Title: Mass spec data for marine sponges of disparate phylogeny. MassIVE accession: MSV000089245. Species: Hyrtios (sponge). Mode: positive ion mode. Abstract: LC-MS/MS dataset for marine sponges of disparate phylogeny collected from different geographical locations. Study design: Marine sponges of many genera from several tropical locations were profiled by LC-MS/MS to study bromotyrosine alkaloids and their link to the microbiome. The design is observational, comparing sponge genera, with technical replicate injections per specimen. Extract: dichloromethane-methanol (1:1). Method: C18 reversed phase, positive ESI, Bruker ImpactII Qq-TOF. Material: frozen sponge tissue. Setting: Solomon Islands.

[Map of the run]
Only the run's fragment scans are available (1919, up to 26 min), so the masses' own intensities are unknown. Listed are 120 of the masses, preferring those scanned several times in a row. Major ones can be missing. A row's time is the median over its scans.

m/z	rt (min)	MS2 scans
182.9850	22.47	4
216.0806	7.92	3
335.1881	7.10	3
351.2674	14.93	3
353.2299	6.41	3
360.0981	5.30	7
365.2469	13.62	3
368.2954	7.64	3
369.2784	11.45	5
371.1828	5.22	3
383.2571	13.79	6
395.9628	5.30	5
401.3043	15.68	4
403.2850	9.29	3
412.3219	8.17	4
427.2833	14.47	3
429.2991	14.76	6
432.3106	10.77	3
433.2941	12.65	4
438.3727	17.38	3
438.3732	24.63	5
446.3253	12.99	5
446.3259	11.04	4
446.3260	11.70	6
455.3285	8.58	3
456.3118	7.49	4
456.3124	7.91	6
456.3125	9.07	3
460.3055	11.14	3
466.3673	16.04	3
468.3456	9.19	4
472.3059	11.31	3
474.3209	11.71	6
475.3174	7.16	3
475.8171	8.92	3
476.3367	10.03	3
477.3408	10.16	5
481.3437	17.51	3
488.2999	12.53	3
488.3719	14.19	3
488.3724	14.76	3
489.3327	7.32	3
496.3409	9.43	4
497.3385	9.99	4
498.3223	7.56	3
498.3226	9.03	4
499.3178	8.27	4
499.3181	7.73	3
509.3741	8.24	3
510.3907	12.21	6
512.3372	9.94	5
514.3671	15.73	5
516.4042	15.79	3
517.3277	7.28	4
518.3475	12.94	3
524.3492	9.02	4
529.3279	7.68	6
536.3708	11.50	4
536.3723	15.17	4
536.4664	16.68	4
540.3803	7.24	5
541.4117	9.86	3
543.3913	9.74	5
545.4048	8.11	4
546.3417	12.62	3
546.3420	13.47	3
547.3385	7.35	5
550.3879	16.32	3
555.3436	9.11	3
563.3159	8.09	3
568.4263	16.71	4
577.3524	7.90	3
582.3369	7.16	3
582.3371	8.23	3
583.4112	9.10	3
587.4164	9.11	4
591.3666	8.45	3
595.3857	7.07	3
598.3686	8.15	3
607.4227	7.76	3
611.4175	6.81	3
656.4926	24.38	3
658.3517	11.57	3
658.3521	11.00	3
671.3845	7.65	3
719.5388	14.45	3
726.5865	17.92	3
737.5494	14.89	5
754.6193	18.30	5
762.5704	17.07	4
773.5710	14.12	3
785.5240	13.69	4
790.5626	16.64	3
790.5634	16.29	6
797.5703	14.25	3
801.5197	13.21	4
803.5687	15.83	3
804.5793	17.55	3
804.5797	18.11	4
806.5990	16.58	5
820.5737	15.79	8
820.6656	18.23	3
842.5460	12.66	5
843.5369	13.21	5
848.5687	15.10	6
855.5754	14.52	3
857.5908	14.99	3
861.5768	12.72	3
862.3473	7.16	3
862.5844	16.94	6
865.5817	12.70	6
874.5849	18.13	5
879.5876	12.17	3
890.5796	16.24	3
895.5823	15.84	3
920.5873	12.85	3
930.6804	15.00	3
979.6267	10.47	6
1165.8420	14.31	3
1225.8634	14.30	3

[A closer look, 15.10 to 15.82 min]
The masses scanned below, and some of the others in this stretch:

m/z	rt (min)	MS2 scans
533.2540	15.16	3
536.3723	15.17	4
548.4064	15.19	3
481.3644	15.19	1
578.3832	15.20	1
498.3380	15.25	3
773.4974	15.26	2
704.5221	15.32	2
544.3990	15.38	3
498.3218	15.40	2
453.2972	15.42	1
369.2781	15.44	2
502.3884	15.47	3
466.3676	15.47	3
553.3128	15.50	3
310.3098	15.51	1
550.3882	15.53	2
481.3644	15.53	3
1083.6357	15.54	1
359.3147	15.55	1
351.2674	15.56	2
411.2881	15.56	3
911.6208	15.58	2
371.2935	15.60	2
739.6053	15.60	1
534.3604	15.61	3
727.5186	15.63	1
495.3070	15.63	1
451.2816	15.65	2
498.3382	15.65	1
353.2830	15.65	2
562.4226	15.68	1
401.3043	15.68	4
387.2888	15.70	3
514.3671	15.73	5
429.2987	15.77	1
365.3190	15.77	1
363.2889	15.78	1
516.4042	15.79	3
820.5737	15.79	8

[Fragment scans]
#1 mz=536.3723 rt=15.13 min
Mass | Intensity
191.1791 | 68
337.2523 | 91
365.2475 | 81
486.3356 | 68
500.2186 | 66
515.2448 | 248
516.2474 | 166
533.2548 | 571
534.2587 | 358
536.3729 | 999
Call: Unassigned.

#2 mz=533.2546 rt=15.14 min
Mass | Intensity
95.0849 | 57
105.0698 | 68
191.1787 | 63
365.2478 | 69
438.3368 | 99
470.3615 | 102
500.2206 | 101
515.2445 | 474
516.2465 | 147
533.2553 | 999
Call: C33H33N4O3+; most likely C33H32N4O3 as [M+H]+. No structure assigned. Class: Tetrapyrroles and derivatives. A better scan would help confirm this.
Assigned peaks:
  m/z 95.0849 C7H11+
  m/z 105.0698 C8H9+
  m/z 500.2206 C32H28N4O2+•
  m/z 515.2445 C33H31N4O2+ loss of H2O
  m/z 533.2553 C33H33N4O3+ precursor

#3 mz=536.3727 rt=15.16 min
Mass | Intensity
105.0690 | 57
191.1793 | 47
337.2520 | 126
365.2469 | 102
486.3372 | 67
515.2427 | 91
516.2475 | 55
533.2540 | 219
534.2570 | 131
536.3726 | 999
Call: By mass alone: 105.0690 C8H9+.

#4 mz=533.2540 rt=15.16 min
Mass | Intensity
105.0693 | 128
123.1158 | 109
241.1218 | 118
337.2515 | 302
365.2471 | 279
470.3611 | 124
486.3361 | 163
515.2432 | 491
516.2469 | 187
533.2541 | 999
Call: C33H33N4O3+; most likely C33H32N4O3 as [M+H]+. No structure assigned. Class: Tetrapyrroles and derivatives. A better scan would help confirm this.
Assigned peaks:
  m/z 105.0693 C8H9+
  m/z 123.1158 C9H15+
  m/z 241.1218 C16H17O2+
  m/z 515.2432 C33H31N4O2+ loss of H2O
  m/z 533.2541 C33H33N4O3+ precursor

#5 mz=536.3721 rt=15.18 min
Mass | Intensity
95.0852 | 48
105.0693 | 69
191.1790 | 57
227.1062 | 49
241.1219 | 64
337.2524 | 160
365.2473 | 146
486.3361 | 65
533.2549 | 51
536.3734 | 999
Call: By mass alone: 105.0693 C8H9+, 95.0852 C7H11+. Formula candidates: C34H50NO4+ 0.48.

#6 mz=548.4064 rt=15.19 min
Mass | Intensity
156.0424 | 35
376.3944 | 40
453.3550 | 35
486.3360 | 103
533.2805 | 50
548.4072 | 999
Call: Ion formula probably C29H59NO6P+. A better scan would help confirm this.

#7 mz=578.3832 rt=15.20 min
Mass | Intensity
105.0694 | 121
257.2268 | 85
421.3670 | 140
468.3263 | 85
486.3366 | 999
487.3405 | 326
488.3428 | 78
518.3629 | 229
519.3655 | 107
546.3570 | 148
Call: Mass differences fit CH4O to 546.3570, C2H4O2 to 518.3629. Formula candidates: C36H52NO5+ 0.73. Under C36H52NO5+: assigned product ions: 546.3570 C35H48NO4+, 518.3629 C34H48NO3+, 486.3366 C33H44NO2+, 468.3263 C33H42NO+, 257.2268 C19H29+, 105.0694 C8H9+.

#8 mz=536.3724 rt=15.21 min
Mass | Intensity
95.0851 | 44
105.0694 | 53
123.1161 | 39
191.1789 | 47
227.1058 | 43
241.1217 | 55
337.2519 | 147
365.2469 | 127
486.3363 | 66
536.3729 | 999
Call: Formula candidates: C34H50NO4+ 0.58. Under C34H50NO4+: peaks explained: 486.3363 C33H44NO2+, 365.2469 C25H33O2+, 337.2519 C24H33O+, 241.1217 C16H17O2+, 227.1058 C15H15O2+, 123.1161 C9H15+, 105.0694 C8H9+, 95.0851 C7H11+.

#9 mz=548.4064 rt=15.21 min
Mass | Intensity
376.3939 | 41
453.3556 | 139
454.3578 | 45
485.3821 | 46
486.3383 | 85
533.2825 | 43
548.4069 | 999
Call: Ion formula probably C29H59NO6P+. A better scan would help confirm this.

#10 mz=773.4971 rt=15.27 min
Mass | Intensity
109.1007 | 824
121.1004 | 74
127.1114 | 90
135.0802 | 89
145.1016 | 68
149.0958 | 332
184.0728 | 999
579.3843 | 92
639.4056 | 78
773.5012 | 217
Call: By mass alone: 149.0958 C10H13O+, 145.1016 C11H13+, 135.0802 C9H11O+, 121.1004 C9H13+, 109.1007 C8H13+.

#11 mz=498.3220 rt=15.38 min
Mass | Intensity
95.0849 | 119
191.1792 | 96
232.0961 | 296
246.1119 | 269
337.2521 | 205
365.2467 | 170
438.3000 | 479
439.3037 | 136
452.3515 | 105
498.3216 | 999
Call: Mass differences fit C2H4O2 to 438.3000. By mass alone: 95.0849 C7H11+.

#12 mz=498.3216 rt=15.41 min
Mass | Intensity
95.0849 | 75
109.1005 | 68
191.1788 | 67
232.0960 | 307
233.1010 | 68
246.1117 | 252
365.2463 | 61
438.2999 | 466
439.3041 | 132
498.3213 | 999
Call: Mass differences fit C2H4O2 to 438.2999. By mass alone: 109.1005 C8H13+, 95.0849 C7H11+.

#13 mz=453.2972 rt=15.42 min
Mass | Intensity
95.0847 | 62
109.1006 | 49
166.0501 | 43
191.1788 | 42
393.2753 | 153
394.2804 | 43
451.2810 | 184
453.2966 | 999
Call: Ion formula probably C27H42NaO4+.
Candidates for C27H42O4 [M+Na]+, with the chance of each:
  CC(=O)OC1CC2(C)CC(O)(C3CC=C(C)C(=O)C3)CCC2C2(C)CCCC(C)(C)C12 (0.20)
  none of these (0.80)
Assigned peaks:
  m/z 95.0847 C7H11+
  m/z 109.1006 C8H13+
  m/z 393.2753 C25H38NaO2+ loss of C2H4O2
  m/z 453.2966 C27H42NaO4+ precursor

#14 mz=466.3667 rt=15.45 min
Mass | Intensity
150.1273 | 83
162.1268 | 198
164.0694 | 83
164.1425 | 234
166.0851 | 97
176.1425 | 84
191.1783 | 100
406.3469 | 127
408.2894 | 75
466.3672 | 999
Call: C31H48NO2+; most likely C31H47NO2 as [M+H]+. No structure assigned.
Candidates for C31H47NO2 [M+H]+, with the chance of each:
  CC(=O)OC1CC2C3(C)CCCC(C)(C)C3CCC2(C)C2C=Cc3cn(CC(C)C)cc3C12C (0.21)
  C=C(C)C1CCC2(C)C(CC=C3C4CC(C)(C)CCC4(C(=O)OC)CCC32C)C1(C)CCC#N (0.04)
  CC1(C)CCC2(C)CCC3(C)C(C(=O)CC4C5(C)Cc6cnoc6C(C)(C)C5CCC43C)C2C1 (0.04)
  none of these (0.71)
Assigned peaks:
  m/z 150.1273 C10H16N+
  m/z 162.1268 C11H16N+
  m/z 164.0694 C9H10NO2+
  m/z 164.1425 C11H18N+
  m/z 166.0851 C9H12NO2+
  m/z 176.1425 C12H18N+
  m/z 406.3469 C29H44N+ loss of C2H4O2
  m/z 408.2894 C27H38NO2+ loss of C4H10
  m/z 466.3672 C31H48NO2+ precursor

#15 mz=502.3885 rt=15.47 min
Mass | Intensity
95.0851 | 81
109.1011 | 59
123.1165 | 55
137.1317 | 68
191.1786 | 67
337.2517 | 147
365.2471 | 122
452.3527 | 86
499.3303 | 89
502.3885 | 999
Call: Ion formula probably C31H52NO4+. A better scan would help confirm this.
Assigned peaks:
  m/z 95.0851 C7H11+
  m/z 109.1011 C8H13+
  m/z 123.1165 C9H15+
  m/z 137.1317 C10H17+
  m/z 452.3527 C30H46NO2+
  m/z 502.3885 C31H52NO4+ precursor

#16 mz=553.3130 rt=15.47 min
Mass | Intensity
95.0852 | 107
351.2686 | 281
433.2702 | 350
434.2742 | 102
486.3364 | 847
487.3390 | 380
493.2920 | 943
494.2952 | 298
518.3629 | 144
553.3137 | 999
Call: [M+Na]+ of C31H46O7; a weak lead is Heteronemin acetate, CC(=O)OC1CC2C3(C)CCC4C(C)(C)CCCC4(C)C3CC(OC(C)=O)C2(C)C2C1=COC2OC(C)=O or something close to it.

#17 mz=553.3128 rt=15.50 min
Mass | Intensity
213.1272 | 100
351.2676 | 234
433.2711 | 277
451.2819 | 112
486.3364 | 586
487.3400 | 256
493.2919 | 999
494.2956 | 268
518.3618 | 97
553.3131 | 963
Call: [M+Na]+ of C31H46O7; a weak lead is Heteronemin acetate, CC(=O)OC1CC2C3(C)CCC4C(C)(C)CCCC4(C)C3CC(OC(C)=O)C2(C)C2C1=COC2OC(C)=O or something close to it.
Assigned peaks:
  m/z 213.1272 C15H17O+
  m/z 351.2676 C25H35O+
  m/z 493.2919 C29H42NaO5+ loss of C2H4O2
  m/z 553.3131 C31H46NaO7+ precursor

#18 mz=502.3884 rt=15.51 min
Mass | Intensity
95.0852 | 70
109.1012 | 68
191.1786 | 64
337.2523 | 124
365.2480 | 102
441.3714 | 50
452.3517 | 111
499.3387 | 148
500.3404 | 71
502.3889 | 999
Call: Ion formula probably C31H52NO4+. Another ion of the same compound would help confirm this.
Assigned peaks:
  m/z 95.0852 C7H11+
  m/z 109.1012 C8H13+
  m/z 441.3714 C30H49O2+ loss of CH3NO2
  m/z 452.3517 C30H46NO2+
  m/z 502.3889 C31H52NO4+ precursor

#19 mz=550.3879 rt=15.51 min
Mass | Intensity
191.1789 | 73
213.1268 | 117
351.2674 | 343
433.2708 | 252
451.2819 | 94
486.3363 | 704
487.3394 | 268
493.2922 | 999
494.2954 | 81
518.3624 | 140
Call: Mass differences fit CH4O to 518.3624.

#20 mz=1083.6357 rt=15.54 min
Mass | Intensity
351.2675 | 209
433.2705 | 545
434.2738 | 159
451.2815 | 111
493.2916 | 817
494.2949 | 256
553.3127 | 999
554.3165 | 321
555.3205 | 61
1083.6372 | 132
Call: Comes out with scan 16, and the two masses fit one molecule, C31H46O7, as [M+Na]+ there and [2M+Na]+ here. So this ion is probably C62H92NaO14+.

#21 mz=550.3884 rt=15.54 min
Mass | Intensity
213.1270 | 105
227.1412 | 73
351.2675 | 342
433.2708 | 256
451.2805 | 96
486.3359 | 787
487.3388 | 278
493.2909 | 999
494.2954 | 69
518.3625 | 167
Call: Mass differences fit CH4O to 518.3625.

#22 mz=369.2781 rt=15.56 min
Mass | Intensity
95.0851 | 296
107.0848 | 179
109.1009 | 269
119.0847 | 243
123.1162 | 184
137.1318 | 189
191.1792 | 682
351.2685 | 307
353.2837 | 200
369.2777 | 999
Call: Composition C25H37O2+; not identified further.
Assigned peaks:
  m/z 95.0851 C7H11+
  m/z 107.0848 C8H11+
  m/z 109.1009 C8H13+
  m/z 119.0847 C9H11+
  m/z 123.1162 C9H15+
  m/z 137.1318 C10H17+
  m/z 351.2685 C25H35O+ loss of H2O
  m/z 369.2777 C25H37O2+ precursor

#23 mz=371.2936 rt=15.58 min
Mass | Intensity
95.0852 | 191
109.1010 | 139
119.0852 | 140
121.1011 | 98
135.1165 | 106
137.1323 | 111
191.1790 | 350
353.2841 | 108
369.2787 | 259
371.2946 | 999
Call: Composition C25H39O2+; not identified further.
Assigned peaks:
  m/z 95.0852 C7H11+
  m/z 109.1010 C8H13+
  m/z 119.0852 C9H11+
  m/z 121.1011 C9H13+
  m/z 135.1165 C10H15+
  m/z 137.1323 C10H17+
  m/z 353.2841 C25H37O+ loss of H2O
  m/z 371.2946 C25H39O2+ precursor

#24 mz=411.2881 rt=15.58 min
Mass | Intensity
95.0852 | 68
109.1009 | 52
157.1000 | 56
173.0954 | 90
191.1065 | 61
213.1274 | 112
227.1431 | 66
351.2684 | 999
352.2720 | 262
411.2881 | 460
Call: Composition C27H39O3+; not identified further.
Candidates for C27H40O4 [M+H-H2O]+, with the chance of each:
  CC(=O)OC1CC2C3(C)CCCC(C)(C)C3CCC2(C)C2CC=C(C=O)C(C=O)C12C (0.10)
  none of these (0.90)
Assigned peaks:
  m/z 95.0852 C7H11+
  m/z 109.1009 C8H13+
  m/z 157.1000 C12H13+
  m/z 173.0954 C12H13O+
  m/z 191.1065 C12H15O2+
  m/z 213.1274 C15H17O+ loss of C12H22O2
  m/z 227.1431 C16H19O+ loss of C11H20O2
  m/z 351.2684 C25H35O+ loss of C2H4O2
  m/z 411.2881 C27H39O3+ precursor

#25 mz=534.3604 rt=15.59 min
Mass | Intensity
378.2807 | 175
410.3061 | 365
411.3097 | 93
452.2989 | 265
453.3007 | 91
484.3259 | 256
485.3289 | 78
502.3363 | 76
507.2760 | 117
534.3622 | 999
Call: Formula candidates: C31H52NO4S+ 0.33.

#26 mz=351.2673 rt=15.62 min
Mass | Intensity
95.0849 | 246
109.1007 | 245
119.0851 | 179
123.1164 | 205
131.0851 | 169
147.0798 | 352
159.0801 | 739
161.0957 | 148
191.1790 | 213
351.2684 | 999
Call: Composition C25H35O+; not identified further.
Assigned peaks:
  m/z 95.0849 C7H11+
  m/z 109.1007 C8H13+
  m/z 119.0851 C9H11+
  m/z 123.1164 C9H15+
  m/z 131.0851 C10H11+
  m/z 147.0798 C10H11O+
  m/z 159.0801 C11H11O+ loss of C14H24
  m/z 161.0957 C11H13O+ loss of C14H22
  m/z 351.2684 C25H35O+ precursor

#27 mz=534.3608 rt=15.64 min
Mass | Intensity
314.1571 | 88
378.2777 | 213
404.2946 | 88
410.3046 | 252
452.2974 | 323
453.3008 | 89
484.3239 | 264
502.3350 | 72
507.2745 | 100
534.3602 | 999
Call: Mass differences fit CH4O to 502.3350.

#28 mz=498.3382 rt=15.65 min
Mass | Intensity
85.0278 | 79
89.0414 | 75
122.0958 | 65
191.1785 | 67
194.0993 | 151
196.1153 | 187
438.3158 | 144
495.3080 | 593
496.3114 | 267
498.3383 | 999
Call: Mass differences fit C2H4O2 to 438.3158. By mass alone: 122.0958 C8H12N+, 85.0278 C4H5O2+.

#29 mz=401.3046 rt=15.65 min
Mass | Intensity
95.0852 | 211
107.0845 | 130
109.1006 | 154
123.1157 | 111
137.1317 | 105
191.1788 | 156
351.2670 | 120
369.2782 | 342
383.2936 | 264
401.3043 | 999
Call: Composition C26H41O3+; not identified further.
Assigned peaks:
  m/z 95.0852 C7H11+
  m/z 107.0845 C8H11+
  m/z 109.1006 C8H13+
  m/z 123.1157 C9H15+
  m/z 137.1317 C10H17+
  m/z 351.2670 C25H35O+
  m/z 369.2782 C25H37O2+ loss of CH4O
  m/z 383.2936 C26H39O2+ loss of H2O
  m/z 401.3043 C26H41O3+ precursor

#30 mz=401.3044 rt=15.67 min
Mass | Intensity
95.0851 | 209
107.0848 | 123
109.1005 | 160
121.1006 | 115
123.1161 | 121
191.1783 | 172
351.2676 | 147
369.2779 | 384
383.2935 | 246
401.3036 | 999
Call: C26H41O3+; most likely C26H40O3 as [M+H]+. No structure assigned.
Assigned peaks:
  m/z 95.0851 C7H11+
  m/z 107.0848 C8H11+
  m/z 109.1005 C8H13+
  m/z 121.1006 C9H13+
  m/z 123.1161 C9H15+
  m/z 351.2676 C25H35O+
  m/z 369.2779 C25H37O2+ loss of CH4O
  m/z 383.2935 C26H39O2+ loss of H2O
  m/z 401.3036 C26H41O3+ precursor

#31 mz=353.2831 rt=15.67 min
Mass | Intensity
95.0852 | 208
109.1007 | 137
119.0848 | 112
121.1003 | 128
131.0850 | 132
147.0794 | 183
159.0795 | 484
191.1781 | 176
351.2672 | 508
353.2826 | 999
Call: Composition C25H37O+; not identified further.
Assigned peaks:
  m/z 95.0852 C7H11+
  m/z 109.1007 C8H13+
  m/z 119.0848 C9H11+
  m/z 121.1003 C9H13+
  m/z 131.0850 C10H11+
  m/z 147.0794 C10H11O+
  m/z 159.0795 C11H11O+ loss of C14H26
  m/z 353.2826 C25H37O+ precursor

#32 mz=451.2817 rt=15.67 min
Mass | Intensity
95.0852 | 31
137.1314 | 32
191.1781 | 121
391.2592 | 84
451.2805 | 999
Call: [M+Na]+ of C27H40O4; best candidate, uncertain: CC(=O)OC1CC2C3(C)CCCC(C)(C)C3CCC2(C)C2CC=C(C=O)C(C=O)C12C.
Candidates for C27H40O4 [M+Na]+, with the chance of each:
  CC(=O)OC1CC2C3(C)CCCC(C)(C)C3CCC2(C)C2CC=C(C=O)C(C=O)C12C (0.56)
  CC(=O)OC1CC2C3(C)CCCC(C)(C)C3CCC2(C)C2CC=C3C(=O)OCC3C12C (0.04)
  none of these (0.40)
Assigned peaks:
  m/z 95.0852 C7H11+
  m/z 137.1314 C10H17+
  m/z 391.2592 C25H36NaO2+ loss of C2H4O2
  m/z 451.2805 C27H40NaO4+ precursor

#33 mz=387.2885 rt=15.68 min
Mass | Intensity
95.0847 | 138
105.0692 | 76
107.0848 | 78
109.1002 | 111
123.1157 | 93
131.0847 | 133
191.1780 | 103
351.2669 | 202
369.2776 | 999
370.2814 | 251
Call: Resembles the [M+H-H2O]+ spectrum of Prostaglandin A1 (CCCCCC(O)C=CC1C=CC(=O)C1CCCCCCC(=O)O, m/z 319.2268); the precursor differs by +C5H8. That gives C25H39O3+. The link is tentative.
Assigned peaks:
  m/z 95.0847 C7H11+
  m/z 105.0692 C8H9+
  m/z 107.0848 C8H11+
  m/z 109.1002 C8H13+
  m/z 123.1157 C9H15+
  m/z 131.0847 C10H11+
  m/z 351.2669 C25H35O+ loss of 2 H2O
  m/z 369.2776 C25H37O2+ loss of H2O

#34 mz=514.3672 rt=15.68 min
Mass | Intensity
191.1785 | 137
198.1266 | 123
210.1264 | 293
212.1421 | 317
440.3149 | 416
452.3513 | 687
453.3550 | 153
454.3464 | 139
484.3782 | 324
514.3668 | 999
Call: C35H48NO2+; most likely C35H47NO2 as [M+H]+. No structure assigned.

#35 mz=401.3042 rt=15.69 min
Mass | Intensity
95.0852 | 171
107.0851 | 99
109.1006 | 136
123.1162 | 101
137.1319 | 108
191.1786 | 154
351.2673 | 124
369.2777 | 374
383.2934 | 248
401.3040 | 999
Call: C26H41O3+; most likely C26H40O3 as [M+H]+. No structure assigned.
Assigned peaks:
  m/z 95.0852 C7H11+
  m/z 107.0851 C8H11+
  m/z 109.1006 C8H13+
  m/z 123.1162 C9H15+
  m/z 137.1319 C10H17+
  m/z 351.2673 C25H35O+
  m/z 369.2777 C25H37O2+ loss of CH4O
  m/z 383.2934 C26H39O2+ loss of H2O
  m/z 401.3040 C26H41O3+ precursor

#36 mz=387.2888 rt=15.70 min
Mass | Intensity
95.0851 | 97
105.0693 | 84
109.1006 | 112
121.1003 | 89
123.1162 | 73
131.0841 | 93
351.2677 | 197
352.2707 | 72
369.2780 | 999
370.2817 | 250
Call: C25H39O3+; most likely C25H38O3 as [M+H]+. No structure assigned.
Candidates for C25H38O3 [M+H]+, with the chance of each:
  CC1(C)CCCC2(C)C1CCC1(C)C2CC(O)C2(C)C3C(=O)OCC3=CCC12 (0.06)
  CC1(C)CCCC2(C)C1CCC1(C)C2CC(O)C2(C)C(C=O)C(C=O)=CCC12 (0.04)
  none of these (0.90)
Assigned peaks:
  m/z 95.0851 C7H11+
  m/z 105.0693 C8H9+
  m/z 109.1006 C8H13+
  m/z 121.1003 C9H13+
  m/z 123.1162 C9H15+
  m/z 351.2677 C25H35O+ loss of 2 H2O
  m/z 369.2780 C25H37O2+ loss of H2O

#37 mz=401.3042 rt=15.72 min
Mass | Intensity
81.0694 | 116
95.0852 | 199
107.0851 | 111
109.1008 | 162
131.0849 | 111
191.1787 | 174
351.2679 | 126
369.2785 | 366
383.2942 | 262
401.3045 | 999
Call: C26H41O3+; most likely C26H40O3 as [M+H]+. No structure assigned.
Assigned peaks:
  m/z 81.0694 C6H9+
  m/z 95.0852 C7H11+
  m/z 107.0851 C8H11+
  m/z 109.1008 C8H13+
  m/z 131.0849 C10H11+
  m/z 351.2679 C25H35O+
  m/z 369.2785 C25H37O2+ loss of CH4O
  m/z 383.2942 C26H39O2+ loss of H2O
  m/z 401.3045 C26H41O3+ precursor

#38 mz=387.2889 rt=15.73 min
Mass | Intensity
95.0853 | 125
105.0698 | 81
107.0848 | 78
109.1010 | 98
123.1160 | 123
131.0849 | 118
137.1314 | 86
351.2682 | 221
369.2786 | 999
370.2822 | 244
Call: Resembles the [M+H-H2O]+ spectrum of Prostaglandin A1 (CCCCCC(O)C=CC1C=CC(=O)C1CCCCCCC(=O)O, m/z 319.2268); the precursor differs by +C5H8. Ion formula C25H39O3+. Treat the relationship as a lead only.
Assigned peaks:
  m/z 95.0853 C7H11+
  m/z 105.0698 C8H9+
  m/z 107.0848 C8H11+
  m/z 109.1010 C8H13+
  m/z 123.1160 C9H15+
  m/z 131.0849 C10H11+
  m/z 137.1314 C10H17+
  m/z 351.2682 C25H35O+ loss of 2 H2O
  m/z 369.2786 C25H37O2+ loss of H2O

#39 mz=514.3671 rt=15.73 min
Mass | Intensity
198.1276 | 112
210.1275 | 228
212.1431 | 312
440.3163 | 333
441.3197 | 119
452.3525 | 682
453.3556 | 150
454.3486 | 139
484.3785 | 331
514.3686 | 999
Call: C35H48NO2+; most likely C35H47NO2 as [M+H]+. No structure assigned.

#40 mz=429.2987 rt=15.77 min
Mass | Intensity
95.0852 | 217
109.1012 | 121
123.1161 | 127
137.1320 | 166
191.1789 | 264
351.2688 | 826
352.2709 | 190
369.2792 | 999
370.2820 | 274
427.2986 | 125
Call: Composition C27H41O4+; not identified further.
Candidates for C27H40O4 [M+H]+, with the chance of each:
  CC(=O)OC1CC2C3(C)CCCC(C)(C)C3CCC2(C)C2CC=C(C=O)C(C=O)C12C (0.34)
  none of these (0.66)
Assigned peaks:
  m/z 95.0852 C7H11+
  m/z 109.1012 C8H13+
  m/z 123.1161 C9H15+
  m/z 137.1320 C10H17+
  m/z 351.2688 C25H35O+ loss of C2H6O3
  m/z 369.2792 C25H37O2+ loss of C2H4O2

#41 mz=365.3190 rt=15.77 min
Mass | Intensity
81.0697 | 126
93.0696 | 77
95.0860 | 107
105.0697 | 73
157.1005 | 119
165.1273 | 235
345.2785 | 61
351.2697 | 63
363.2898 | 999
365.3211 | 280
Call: Ion formula probably C27H41+. A better scan would help confirm this. Much of the strong signal is not assigned to this ion.

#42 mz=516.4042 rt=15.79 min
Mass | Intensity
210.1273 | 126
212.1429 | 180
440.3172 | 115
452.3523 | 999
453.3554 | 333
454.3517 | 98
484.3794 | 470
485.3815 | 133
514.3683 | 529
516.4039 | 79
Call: Ion formula probably C32H54NO4+.
Assigned peaks:
  m/z 210.1273 C15H16N+
  m/z 212.1429 C15H18N+
  m/z 452.3523 C30H46NO2+
  m/z 484.3794 C31H50NO3+ loss of CH4O
  m/z 516.4039 C32H54NO4+ precursor

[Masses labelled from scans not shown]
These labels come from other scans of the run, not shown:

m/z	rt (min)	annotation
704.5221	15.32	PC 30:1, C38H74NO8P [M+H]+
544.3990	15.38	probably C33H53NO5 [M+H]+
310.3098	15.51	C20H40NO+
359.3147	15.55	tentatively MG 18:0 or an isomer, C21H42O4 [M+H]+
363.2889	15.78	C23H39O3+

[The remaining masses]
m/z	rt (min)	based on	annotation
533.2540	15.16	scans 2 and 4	probably C33H32N4O3 [M+H]+
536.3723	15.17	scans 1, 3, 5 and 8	unassigned
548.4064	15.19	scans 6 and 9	tentatively C29H59NO6P+
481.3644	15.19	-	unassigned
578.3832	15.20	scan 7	unassigned
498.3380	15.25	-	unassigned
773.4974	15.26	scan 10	unassigned
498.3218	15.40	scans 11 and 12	unassigned
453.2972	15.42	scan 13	tentatively C27H42NaO4+
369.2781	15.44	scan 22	C25H37O2+
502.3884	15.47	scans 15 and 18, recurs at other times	tentatively C31H52NO4+ (perhaps background, or a peak's tail)
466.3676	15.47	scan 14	probably C31H47NO2 [M+H]+
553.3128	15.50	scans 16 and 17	tentatively Heteronemin acetate or an isomer, C31H46O7 [M+Na]+
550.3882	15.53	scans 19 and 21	unassigned
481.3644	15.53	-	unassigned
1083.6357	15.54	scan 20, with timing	probably [2M+Na]+ of the molecule that gives 553.3128 (tentatively Heteronemin acetate or an isomer)
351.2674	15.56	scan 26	C25H35O+
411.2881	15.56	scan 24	C27H39O3+
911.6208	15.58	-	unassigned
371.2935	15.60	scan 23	C25H39O2+
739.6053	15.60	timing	probably [2M+Na]+ of the molecule that gives 359.3147 (tentatively MG 18:0 or an isomer)
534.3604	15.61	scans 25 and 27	unassigned
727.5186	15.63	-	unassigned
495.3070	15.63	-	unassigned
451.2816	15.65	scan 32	tentatively CC(=O)OC1CC2C3(C)CCCC(C)(C)C3CCC2(C)C2CC=C(C=O)C(C=O)C12C, C27H40O4 [M+Na]+
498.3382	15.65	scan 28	unassigned
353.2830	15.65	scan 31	C25H37O+
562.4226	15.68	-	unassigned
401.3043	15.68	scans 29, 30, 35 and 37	probably C26H40O3 [M+H]+
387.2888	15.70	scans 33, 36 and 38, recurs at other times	probably C25H38O3 [M+H]+ (perhaps background, or a peak's tail)
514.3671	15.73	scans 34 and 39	probably C35H47NO2 [M+H]+
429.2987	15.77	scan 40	C27H41O4+
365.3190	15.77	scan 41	tentatively C27H41+ (the spectrum may be mixed)
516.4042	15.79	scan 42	tentatively C32H54NO4+
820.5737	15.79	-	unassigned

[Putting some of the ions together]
- At 15.50 min, 2 masses probably come from one molecule, tentatively Heteronemin acetate or an isomer (C31H46O7): 553.3128 [M+Na]+ and 1083.6357 [2M+Na]+.
- At 15.55 min, 2 masses probably come from one molecule, tentatively MG 18:0 or an isomer (C21H42O4): 359.3147 [M+H]+ and 739.6053 [2M+Na]+.